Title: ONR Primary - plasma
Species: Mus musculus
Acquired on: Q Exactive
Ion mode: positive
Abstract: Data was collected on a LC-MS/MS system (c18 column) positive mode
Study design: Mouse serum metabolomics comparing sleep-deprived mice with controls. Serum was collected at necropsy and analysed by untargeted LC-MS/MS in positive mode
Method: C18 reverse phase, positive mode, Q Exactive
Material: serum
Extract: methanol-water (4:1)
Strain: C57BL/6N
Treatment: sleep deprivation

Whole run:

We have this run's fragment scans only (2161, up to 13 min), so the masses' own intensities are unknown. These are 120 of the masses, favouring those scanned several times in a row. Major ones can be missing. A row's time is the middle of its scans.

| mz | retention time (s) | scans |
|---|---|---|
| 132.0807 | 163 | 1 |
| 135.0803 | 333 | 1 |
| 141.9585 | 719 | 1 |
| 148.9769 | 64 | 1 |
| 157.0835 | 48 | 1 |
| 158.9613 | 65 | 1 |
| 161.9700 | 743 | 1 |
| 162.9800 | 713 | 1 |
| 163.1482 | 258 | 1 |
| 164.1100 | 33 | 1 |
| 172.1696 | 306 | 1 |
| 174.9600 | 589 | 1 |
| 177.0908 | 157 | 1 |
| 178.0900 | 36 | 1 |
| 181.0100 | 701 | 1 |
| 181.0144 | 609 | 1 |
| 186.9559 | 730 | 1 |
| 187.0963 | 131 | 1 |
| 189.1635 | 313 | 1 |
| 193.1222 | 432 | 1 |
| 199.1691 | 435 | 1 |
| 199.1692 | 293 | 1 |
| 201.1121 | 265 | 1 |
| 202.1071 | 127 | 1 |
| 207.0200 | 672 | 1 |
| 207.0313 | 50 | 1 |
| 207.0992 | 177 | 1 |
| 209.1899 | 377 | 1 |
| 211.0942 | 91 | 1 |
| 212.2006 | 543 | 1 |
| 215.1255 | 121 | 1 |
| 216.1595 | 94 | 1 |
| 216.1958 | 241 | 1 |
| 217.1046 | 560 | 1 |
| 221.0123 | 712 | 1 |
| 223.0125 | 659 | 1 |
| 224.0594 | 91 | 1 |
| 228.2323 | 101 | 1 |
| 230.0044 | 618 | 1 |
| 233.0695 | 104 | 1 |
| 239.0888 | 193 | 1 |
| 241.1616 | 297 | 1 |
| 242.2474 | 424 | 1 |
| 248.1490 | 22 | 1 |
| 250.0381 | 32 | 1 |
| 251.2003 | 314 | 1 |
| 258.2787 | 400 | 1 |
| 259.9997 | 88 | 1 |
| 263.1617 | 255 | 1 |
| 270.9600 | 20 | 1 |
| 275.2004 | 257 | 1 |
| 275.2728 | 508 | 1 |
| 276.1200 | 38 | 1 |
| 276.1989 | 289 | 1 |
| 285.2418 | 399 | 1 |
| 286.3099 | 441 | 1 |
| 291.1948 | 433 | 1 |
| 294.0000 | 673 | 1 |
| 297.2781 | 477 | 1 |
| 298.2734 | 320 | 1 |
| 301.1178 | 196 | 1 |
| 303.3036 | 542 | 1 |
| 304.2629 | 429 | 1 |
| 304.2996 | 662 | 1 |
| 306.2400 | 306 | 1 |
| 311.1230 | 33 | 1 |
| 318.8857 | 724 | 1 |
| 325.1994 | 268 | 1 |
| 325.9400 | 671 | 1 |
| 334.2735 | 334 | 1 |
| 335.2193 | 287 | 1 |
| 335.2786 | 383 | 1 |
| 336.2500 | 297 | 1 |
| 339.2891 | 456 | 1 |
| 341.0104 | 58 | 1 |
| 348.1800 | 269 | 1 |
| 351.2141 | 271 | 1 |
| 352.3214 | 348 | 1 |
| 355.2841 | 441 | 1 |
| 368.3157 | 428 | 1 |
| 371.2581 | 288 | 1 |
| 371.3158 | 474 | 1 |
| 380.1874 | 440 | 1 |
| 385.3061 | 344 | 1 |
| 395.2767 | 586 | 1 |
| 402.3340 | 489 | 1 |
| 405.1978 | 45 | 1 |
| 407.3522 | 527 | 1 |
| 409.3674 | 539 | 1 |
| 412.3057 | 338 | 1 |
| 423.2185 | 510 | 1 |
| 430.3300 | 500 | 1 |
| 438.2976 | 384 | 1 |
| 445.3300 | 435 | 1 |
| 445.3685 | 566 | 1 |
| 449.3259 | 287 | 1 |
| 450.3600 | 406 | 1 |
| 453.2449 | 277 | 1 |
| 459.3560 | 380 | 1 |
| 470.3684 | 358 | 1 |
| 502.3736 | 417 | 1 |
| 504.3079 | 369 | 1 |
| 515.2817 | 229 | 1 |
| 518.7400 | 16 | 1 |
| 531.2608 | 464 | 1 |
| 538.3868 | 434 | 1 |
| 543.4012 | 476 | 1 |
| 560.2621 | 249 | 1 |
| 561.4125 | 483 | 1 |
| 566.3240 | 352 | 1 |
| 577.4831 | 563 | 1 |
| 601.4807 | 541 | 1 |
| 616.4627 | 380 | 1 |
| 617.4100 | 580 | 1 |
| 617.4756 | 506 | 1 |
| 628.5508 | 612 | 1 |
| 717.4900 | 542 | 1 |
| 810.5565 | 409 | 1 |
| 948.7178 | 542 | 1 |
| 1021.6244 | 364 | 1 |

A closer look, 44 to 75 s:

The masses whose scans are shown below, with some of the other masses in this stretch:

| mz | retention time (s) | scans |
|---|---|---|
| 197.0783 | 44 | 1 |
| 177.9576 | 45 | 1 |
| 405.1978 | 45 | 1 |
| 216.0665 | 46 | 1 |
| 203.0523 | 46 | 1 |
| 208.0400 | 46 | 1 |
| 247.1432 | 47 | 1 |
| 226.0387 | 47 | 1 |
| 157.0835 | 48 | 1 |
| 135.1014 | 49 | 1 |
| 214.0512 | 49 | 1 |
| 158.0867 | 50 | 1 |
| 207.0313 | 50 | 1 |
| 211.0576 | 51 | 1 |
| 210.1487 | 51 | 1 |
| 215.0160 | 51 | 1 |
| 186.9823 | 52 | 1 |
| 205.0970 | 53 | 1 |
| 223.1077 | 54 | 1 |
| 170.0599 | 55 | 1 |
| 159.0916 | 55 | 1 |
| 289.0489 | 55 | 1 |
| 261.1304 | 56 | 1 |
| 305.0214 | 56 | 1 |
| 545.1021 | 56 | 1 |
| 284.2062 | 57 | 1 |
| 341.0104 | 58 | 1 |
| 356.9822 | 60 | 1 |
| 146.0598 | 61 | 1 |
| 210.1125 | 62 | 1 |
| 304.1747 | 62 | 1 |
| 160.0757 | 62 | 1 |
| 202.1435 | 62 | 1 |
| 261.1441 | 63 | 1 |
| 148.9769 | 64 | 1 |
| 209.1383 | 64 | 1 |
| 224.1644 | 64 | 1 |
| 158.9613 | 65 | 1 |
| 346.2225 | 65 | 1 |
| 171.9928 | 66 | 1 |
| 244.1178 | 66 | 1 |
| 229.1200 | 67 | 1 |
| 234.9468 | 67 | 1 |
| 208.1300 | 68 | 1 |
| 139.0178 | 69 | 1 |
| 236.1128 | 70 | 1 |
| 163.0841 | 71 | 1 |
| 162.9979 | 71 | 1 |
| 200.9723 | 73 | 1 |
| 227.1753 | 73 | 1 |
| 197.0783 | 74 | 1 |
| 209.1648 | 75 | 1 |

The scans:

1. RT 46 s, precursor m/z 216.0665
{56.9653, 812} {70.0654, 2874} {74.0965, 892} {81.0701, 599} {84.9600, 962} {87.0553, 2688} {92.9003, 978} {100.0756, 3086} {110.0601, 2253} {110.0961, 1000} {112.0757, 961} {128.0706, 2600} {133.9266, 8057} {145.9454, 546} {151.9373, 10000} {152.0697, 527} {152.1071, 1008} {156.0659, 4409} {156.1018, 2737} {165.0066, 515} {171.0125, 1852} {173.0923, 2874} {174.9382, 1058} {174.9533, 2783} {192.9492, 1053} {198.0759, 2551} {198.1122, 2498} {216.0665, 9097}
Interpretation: By mass alone: 110.0601 C6H8NO+, 87.0553 C3H7N2O+. Formula: undetermined. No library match.

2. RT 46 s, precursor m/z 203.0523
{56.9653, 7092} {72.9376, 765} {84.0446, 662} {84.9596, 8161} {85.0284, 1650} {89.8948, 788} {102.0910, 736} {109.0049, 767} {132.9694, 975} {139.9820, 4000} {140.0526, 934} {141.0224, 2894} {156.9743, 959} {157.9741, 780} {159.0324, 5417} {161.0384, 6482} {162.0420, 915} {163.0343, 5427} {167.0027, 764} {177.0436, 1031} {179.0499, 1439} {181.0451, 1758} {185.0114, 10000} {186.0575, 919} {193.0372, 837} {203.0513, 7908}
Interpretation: By mass alone: 84.0446 C4H6NO+. Formula: undetermined. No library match.

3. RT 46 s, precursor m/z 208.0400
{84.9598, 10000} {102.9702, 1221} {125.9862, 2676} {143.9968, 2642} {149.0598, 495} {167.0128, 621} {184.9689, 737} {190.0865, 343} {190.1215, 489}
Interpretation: Reads as inorganic or metal-containing ion.

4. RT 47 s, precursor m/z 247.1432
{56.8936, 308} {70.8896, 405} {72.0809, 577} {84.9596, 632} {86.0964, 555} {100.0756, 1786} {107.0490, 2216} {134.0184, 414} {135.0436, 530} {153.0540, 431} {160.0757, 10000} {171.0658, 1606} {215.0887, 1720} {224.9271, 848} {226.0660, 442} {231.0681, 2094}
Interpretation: By mass alone: 107.0490 C7H7O+, 100.0756 C5H10NO+, 86.0964 C5H12N+, 72.0809 C4H10N+. Formula candidates: C14H19N2O2+, score 0.22. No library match.

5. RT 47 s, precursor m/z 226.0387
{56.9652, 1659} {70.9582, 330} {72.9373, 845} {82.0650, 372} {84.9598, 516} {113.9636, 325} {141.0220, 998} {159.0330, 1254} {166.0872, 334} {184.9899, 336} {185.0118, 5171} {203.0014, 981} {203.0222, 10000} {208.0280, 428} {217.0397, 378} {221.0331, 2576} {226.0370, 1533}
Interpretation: Reads as metal adduct ion.

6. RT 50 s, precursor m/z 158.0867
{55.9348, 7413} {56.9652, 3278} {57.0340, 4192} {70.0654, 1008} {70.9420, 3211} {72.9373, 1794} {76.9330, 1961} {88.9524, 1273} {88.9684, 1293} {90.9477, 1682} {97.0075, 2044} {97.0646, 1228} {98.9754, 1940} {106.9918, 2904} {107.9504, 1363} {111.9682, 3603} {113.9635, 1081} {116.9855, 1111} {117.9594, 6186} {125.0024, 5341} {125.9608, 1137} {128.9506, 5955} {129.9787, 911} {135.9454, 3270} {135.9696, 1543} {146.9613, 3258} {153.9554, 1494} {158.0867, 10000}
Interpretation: Formula: undetermined. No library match.

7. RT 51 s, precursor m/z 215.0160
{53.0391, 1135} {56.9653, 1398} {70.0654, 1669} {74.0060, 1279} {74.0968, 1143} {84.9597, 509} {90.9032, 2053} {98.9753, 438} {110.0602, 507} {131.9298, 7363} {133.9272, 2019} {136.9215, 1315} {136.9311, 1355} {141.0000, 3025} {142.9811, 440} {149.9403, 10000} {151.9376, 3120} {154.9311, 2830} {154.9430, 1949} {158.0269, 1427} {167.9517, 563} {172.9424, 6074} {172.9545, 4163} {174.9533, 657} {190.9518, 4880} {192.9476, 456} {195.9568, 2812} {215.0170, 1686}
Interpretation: Reads as inorganic or metal-containing ion.

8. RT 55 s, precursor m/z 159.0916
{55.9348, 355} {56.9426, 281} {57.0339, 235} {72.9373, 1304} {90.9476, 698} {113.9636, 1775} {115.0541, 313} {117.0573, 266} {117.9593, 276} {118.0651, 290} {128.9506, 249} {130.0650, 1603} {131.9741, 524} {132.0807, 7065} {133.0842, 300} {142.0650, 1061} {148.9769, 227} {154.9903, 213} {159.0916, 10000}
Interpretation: The ion is C10H11N2+.
Peaks:
  115.0541: C9H7+ (CH4N2 lost)
  118.0651: C8H8N+ (C2H3N lost)
  130.0650: C9H8N+ (CH3N lost)
  132.0807: C9H10N+ (HCN lost)
  142.0650: C10H8N+ (NH3 lost)
  159.0916: C10H11N2+ precursor

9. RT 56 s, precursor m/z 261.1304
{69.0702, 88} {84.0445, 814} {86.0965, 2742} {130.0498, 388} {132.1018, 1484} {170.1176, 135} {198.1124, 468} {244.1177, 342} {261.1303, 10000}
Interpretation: By mass alone: 132.1018 C6H14NO2+, 86.0965 C5H12N+, 84.0445 C4H6NO+. Formula: undetermined. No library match.

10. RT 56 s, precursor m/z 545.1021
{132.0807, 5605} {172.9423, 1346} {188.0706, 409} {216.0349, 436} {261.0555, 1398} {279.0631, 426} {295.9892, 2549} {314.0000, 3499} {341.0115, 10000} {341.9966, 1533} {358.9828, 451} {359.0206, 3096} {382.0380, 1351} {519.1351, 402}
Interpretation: Formula candidates: C14H28N4NaO13P2+, score 0.72. If right, neutral C14H28N4O13P2, [M+Na]+. If C14H28N4NaO13P2+: fragments: 358.9828 C11H9N2O8P2+, 216.0349 C4H10NO9+, 132.0807 C9H10N+. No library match.

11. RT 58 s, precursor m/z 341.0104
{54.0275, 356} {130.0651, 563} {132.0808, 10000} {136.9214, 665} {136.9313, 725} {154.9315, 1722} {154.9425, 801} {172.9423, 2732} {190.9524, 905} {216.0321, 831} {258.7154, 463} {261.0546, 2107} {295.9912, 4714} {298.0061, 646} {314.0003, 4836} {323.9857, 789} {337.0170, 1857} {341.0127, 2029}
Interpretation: Precursor loses HCN to 314.0003, SO3 to 261.0546. By mass alone: 132.0808 C9H10N+, 130.0651 C9H8N+. Formula: undetermined. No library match.

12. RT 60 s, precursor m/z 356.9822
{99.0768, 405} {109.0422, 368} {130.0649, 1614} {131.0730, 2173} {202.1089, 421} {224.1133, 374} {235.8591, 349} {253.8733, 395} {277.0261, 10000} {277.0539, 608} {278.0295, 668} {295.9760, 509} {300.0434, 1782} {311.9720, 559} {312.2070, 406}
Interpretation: Precursor loses SO3 to 277.0261. By mass alone: 130.0649 C9H8N+. Formula: undetermined. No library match.

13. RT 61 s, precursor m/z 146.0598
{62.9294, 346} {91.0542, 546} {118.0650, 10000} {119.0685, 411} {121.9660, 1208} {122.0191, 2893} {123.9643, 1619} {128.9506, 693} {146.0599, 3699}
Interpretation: The ion is C9H8NO+.
Peaks:
  91.0542: C7H7+ (C2HNO lost)
  118.0650: C8H8N+ (CO lost)
  146.0599: C9H8NO+ precursor

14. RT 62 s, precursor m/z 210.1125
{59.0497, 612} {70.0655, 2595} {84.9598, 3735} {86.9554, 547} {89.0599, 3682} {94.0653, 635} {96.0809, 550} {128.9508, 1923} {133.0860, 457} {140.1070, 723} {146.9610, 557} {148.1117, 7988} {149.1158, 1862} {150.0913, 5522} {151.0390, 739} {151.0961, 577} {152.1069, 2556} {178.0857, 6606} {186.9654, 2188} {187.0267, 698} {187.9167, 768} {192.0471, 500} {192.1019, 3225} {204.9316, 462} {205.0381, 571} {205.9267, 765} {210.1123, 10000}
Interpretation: The ion is C11H16NO3+.
Peaks:
  59.0497: C3H7O+ (C8H9NO2 lost)
  70.0655: C4H8N+ (C7H8O3 lost)
  94.0653: C6H8N+ (C5H8O3 lost)
  96.0809: C6H10N+ (C5H6O3 lost)
  140.1070: C8H14NO+ (C3H2O2 lost)
  148.1117: C10H14N+ (CH2O3 lost)
  150.0913: C9H12NO+ (C2H4O2 lost)
  151.0390: C8H7O3+ (C3H9N lost)
  152.1069: C9H14NO+ (C2H2O2 lost)
  178.0857: C10H12NO2+ (CH4O lost)
  192.1019: C11H14NO2+ (H2O lost)
  210.1123: C11H16NO3+ precursor

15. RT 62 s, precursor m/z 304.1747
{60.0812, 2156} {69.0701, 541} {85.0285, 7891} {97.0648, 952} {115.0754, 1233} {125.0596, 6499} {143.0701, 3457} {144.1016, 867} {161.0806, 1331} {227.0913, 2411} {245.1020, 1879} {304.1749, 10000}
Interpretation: Fragments are those of a acylcarnitine. Mass fits CAR 7:1;O2, C14H25NO6, as [M+H]+.
Peaks:
  60.0812: C3H10N+
  69.0701: C5H9+
  85.0285: C4H5O2+
  97.0648: C6H9O+
  115.0754: C6H11O2+ (C8H15NO4 lost)
  125.0596: C7H9O2+ (C7H17NO4 lost)
  143.0701: C7H11O3+ (C7H15NO3 lost)
  144.1016: C7H14NO2+ (C7H12O4 lost)
  161.0806: C7H13O4+ (C7H13NO2 lost)
  227.0913: C11H15O5+
  245.1020: C11H17O6+ (C3H9N lost)
  304.1749: C14H26NO6+ precursor

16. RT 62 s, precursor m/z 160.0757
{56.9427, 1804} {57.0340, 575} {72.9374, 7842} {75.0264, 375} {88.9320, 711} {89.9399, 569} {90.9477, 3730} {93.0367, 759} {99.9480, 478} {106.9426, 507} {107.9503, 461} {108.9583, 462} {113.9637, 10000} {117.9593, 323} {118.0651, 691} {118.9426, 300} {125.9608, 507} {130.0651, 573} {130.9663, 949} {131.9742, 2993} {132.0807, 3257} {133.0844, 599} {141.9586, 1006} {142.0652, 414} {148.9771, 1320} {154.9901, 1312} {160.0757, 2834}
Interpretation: Ion formula probably C10H10NO+. The call may need more than this one scan. Some main peaks are unassigned, so the spectrum may be mixed.

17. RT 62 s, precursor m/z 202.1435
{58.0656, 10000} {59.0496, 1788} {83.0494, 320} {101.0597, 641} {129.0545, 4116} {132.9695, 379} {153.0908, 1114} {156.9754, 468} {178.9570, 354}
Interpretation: The ion is C10H20NO3+.
Peaks:
  58.0656: C3H8N+ (C7H12O3 lost)
  59.0496: C3H7O+ (C7H13NO2 lost)
  101.0597: C5H9O2+ (C5H11NO lost)
  129.0545: C6H9O3+ (C4H11N lost)
  153.0908: C9H13O2+

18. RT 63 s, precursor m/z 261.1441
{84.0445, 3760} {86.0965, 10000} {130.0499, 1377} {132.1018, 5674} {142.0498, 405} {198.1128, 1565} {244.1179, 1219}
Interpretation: [M+H]+, C11H20N2O5, CC(C)CC(N=C(O)CCC(N)C(=O)O)C(=O)O, gamma-Glutamylleucine [level 2] No standard was run, so an isomer is possible. (Carboxylic acids and derivatives).
Peaks:
  84.0445: C4H6NO+ (C7H15NO4 lost)
  86.0965: C5H12N+ (C6H9NO5 lost)
  130.0499: C5H8NO3+ (C6H13NO2 lost)
  132.1018: C6H14NO2+ (C5H7NO3 lost)
  142.0498: C6H8NO3+ (C5H13NO2 lost)
  198.1128: C10H16NO3+ (CH5NO2 lost)
  244.1179: C11H18NO5+ (NH3 lost)

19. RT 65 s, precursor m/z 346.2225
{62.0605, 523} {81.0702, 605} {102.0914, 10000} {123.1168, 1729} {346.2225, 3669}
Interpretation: The ion is C17H32NO6+.
Peaks:
  62.0605: C2H8NO+
  81.0702: C6H9+
  102.0914: C5H12NO+
  123.1168: C9H15+
  346.2225: C17H32NO6+ precursor

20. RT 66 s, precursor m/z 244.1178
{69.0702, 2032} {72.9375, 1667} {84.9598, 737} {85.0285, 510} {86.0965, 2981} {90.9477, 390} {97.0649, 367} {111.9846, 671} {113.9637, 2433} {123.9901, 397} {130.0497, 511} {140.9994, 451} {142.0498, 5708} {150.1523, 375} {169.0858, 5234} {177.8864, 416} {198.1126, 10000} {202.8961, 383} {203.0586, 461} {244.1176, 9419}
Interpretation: Elutes with scan 18, and the two masses fit one molecule, C11H20N2O5, as [M+H]+ there and [M+H-NH3]+ here. That would make the ion C11H18NO5+.
Structure candidates for C11H17NO5 [M+H]+, most likely first:
  CC(C)CC(NC(=O)C1=COCCO1)C(=O)O (18%)
  CCC(C)C(NC(=O)C1=COCCO1)C(=O)O (17%)
  CC(C)CC(C(=O)O)N1CC(C(=O)O)CC1=O (7%)
  something else (58%)
Peaks:
  69.0702: C5H9+ (C6H9NO5 lost)
  85.0285: C4H5O2+ (C7H13NO3 lost)
  86.0965: C5H12N+ (C6H6O5 lost)
  130.0497: C5H8NO3+ (C6H10O2 lost)
  142.0498: C6H8NO3+ (C5H10O2 lost)
  169.0858: C9H13O3+ (C2H5NO2 lost)
  198.1126: C10H16NO3+ (CH2O2 lost)
  244.1176: C11H18NO5+ precursor

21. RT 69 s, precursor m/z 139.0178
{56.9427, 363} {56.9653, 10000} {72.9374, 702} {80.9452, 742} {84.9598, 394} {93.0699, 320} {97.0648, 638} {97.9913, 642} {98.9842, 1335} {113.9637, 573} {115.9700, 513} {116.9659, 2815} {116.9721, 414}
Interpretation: Reads as inorganic or metal-containing ion.

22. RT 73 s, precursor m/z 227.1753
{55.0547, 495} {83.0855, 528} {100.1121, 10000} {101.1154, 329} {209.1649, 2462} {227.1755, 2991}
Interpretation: The ion is C12H23N2O2+.
Peaks:
  55.0547: C4H7+ (C8H16N2O2 lost)
  83.0855: C6H11+ (C6H12N2O2 lost)
  100.1121: C6H14N+ (C6H9NO2 lost)
  209.1649: C12H21N2O+ (H2O lost)
  227.1755: C12H23N2O2+ precursor

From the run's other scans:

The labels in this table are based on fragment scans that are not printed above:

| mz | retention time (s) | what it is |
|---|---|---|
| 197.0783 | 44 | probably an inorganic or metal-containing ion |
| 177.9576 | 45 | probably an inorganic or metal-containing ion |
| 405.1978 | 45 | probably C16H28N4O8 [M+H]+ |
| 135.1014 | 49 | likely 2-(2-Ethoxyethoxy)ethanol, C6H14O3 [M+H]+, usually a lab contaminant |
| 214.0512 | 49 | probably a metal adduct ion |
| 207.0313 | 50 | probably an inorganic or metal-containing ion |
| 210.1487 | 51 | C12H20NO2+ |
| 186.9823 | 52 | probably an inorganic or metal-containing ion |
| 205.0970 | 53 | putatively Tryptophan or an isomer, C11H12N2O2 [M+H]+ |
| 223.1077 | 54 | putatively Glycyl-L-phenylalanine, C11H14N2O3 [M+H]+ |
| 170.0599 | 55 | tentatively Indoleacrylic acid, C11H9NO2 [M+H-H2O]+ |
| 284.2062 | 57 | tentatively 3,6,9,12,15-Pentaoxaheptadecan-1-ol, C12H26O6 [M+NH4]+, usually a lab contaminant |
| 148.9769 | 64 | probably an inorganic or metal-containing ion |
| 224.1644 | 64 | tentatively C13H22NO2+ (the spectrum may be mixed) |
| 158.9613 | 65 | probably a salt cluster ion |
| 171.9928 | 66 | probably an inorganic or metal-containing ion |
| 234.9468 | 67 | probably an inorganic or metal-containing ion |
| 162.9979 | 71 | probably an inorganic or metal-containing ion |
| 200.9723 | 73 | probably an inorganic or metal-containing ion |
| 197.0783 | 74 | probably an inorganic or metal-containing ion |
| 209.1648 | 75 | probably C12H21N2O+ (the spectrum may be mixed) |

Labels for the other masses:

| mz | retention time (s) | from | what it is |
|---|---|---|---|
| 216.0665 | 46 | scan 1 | not assigned |
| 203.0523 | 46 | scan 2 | not assigned |
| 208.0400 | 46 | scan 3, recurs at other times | probably an inorganic or metal-containing ion (perhaps background, or a peak's tail) |
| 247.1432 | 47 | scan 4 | not assigned |
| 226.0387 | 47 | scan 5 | probably a metal adduct ion |
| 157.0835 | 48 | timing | probably [M+Na]+ of the molecule that gives 135.1014 (likely 2-(2-Ethoxyethoxy)ethanol), usually a lab contaminant |
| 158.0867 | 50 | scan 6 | not assigned |
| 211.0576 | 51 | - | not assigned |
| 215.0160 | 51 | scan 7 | probably an inorganic or metal-containing ion |
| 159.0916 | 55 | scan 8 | C10H11N2+ |
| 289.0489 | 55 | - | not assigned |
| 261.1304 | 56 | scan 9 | not assigned |
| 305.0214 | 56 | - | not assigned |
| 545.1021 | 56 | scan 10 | not assigned |
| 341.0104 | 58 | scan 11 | not assigned |
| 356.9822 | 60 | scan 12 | not assigned |
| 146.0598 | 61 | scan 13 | C9H8NO+ |
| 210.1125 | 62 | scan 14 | C11H16NO3+ |
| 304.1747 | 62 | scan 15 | CAR 7:1;O2, C14H25NO6 [M+H]+ |
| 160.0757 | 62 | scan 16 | tentatively C10H10NO+ (the spectrum may be mixed) |
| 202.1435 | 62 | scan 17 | C10H20NO3+ |
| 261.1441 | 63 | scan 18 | putatively gamma-Glutamylleucine or an isomer, C11H20N2O5 [M+H]+ |
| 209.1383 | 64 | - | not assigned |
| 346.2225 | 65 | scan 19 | C17H32NO6+ |
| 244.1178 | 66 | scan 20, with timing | probably [M+H-NH3]+ of the molecule that gives 261.1441 (putatively gamma-Glutamylleucine or an isomer) |
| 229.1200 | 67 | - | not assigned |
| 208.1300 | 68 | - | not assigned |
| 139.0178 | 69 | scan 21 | probably an inorganic or metal-containing ion |
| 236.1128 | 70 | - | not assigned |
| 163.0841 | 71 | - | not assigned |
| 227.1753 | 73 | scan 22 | C12H23N2O2+ |

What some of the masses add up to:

- At 49 s, 2 masses probably come from one molecule, likely 2-(2-Ethoxyethoxy)ethanol (C6H14O3), usually a lab contaminant: 135.1014 [M+H]+ and 157.0835 [M+Na]+.
- At 63 s, 2 masses probably come from one molecule, putatively gamma-Glutamylleucine or an isomer (C11H20N2O5): 261.1441 [M+H]+ and 244.1178 [M+H-NH3]+.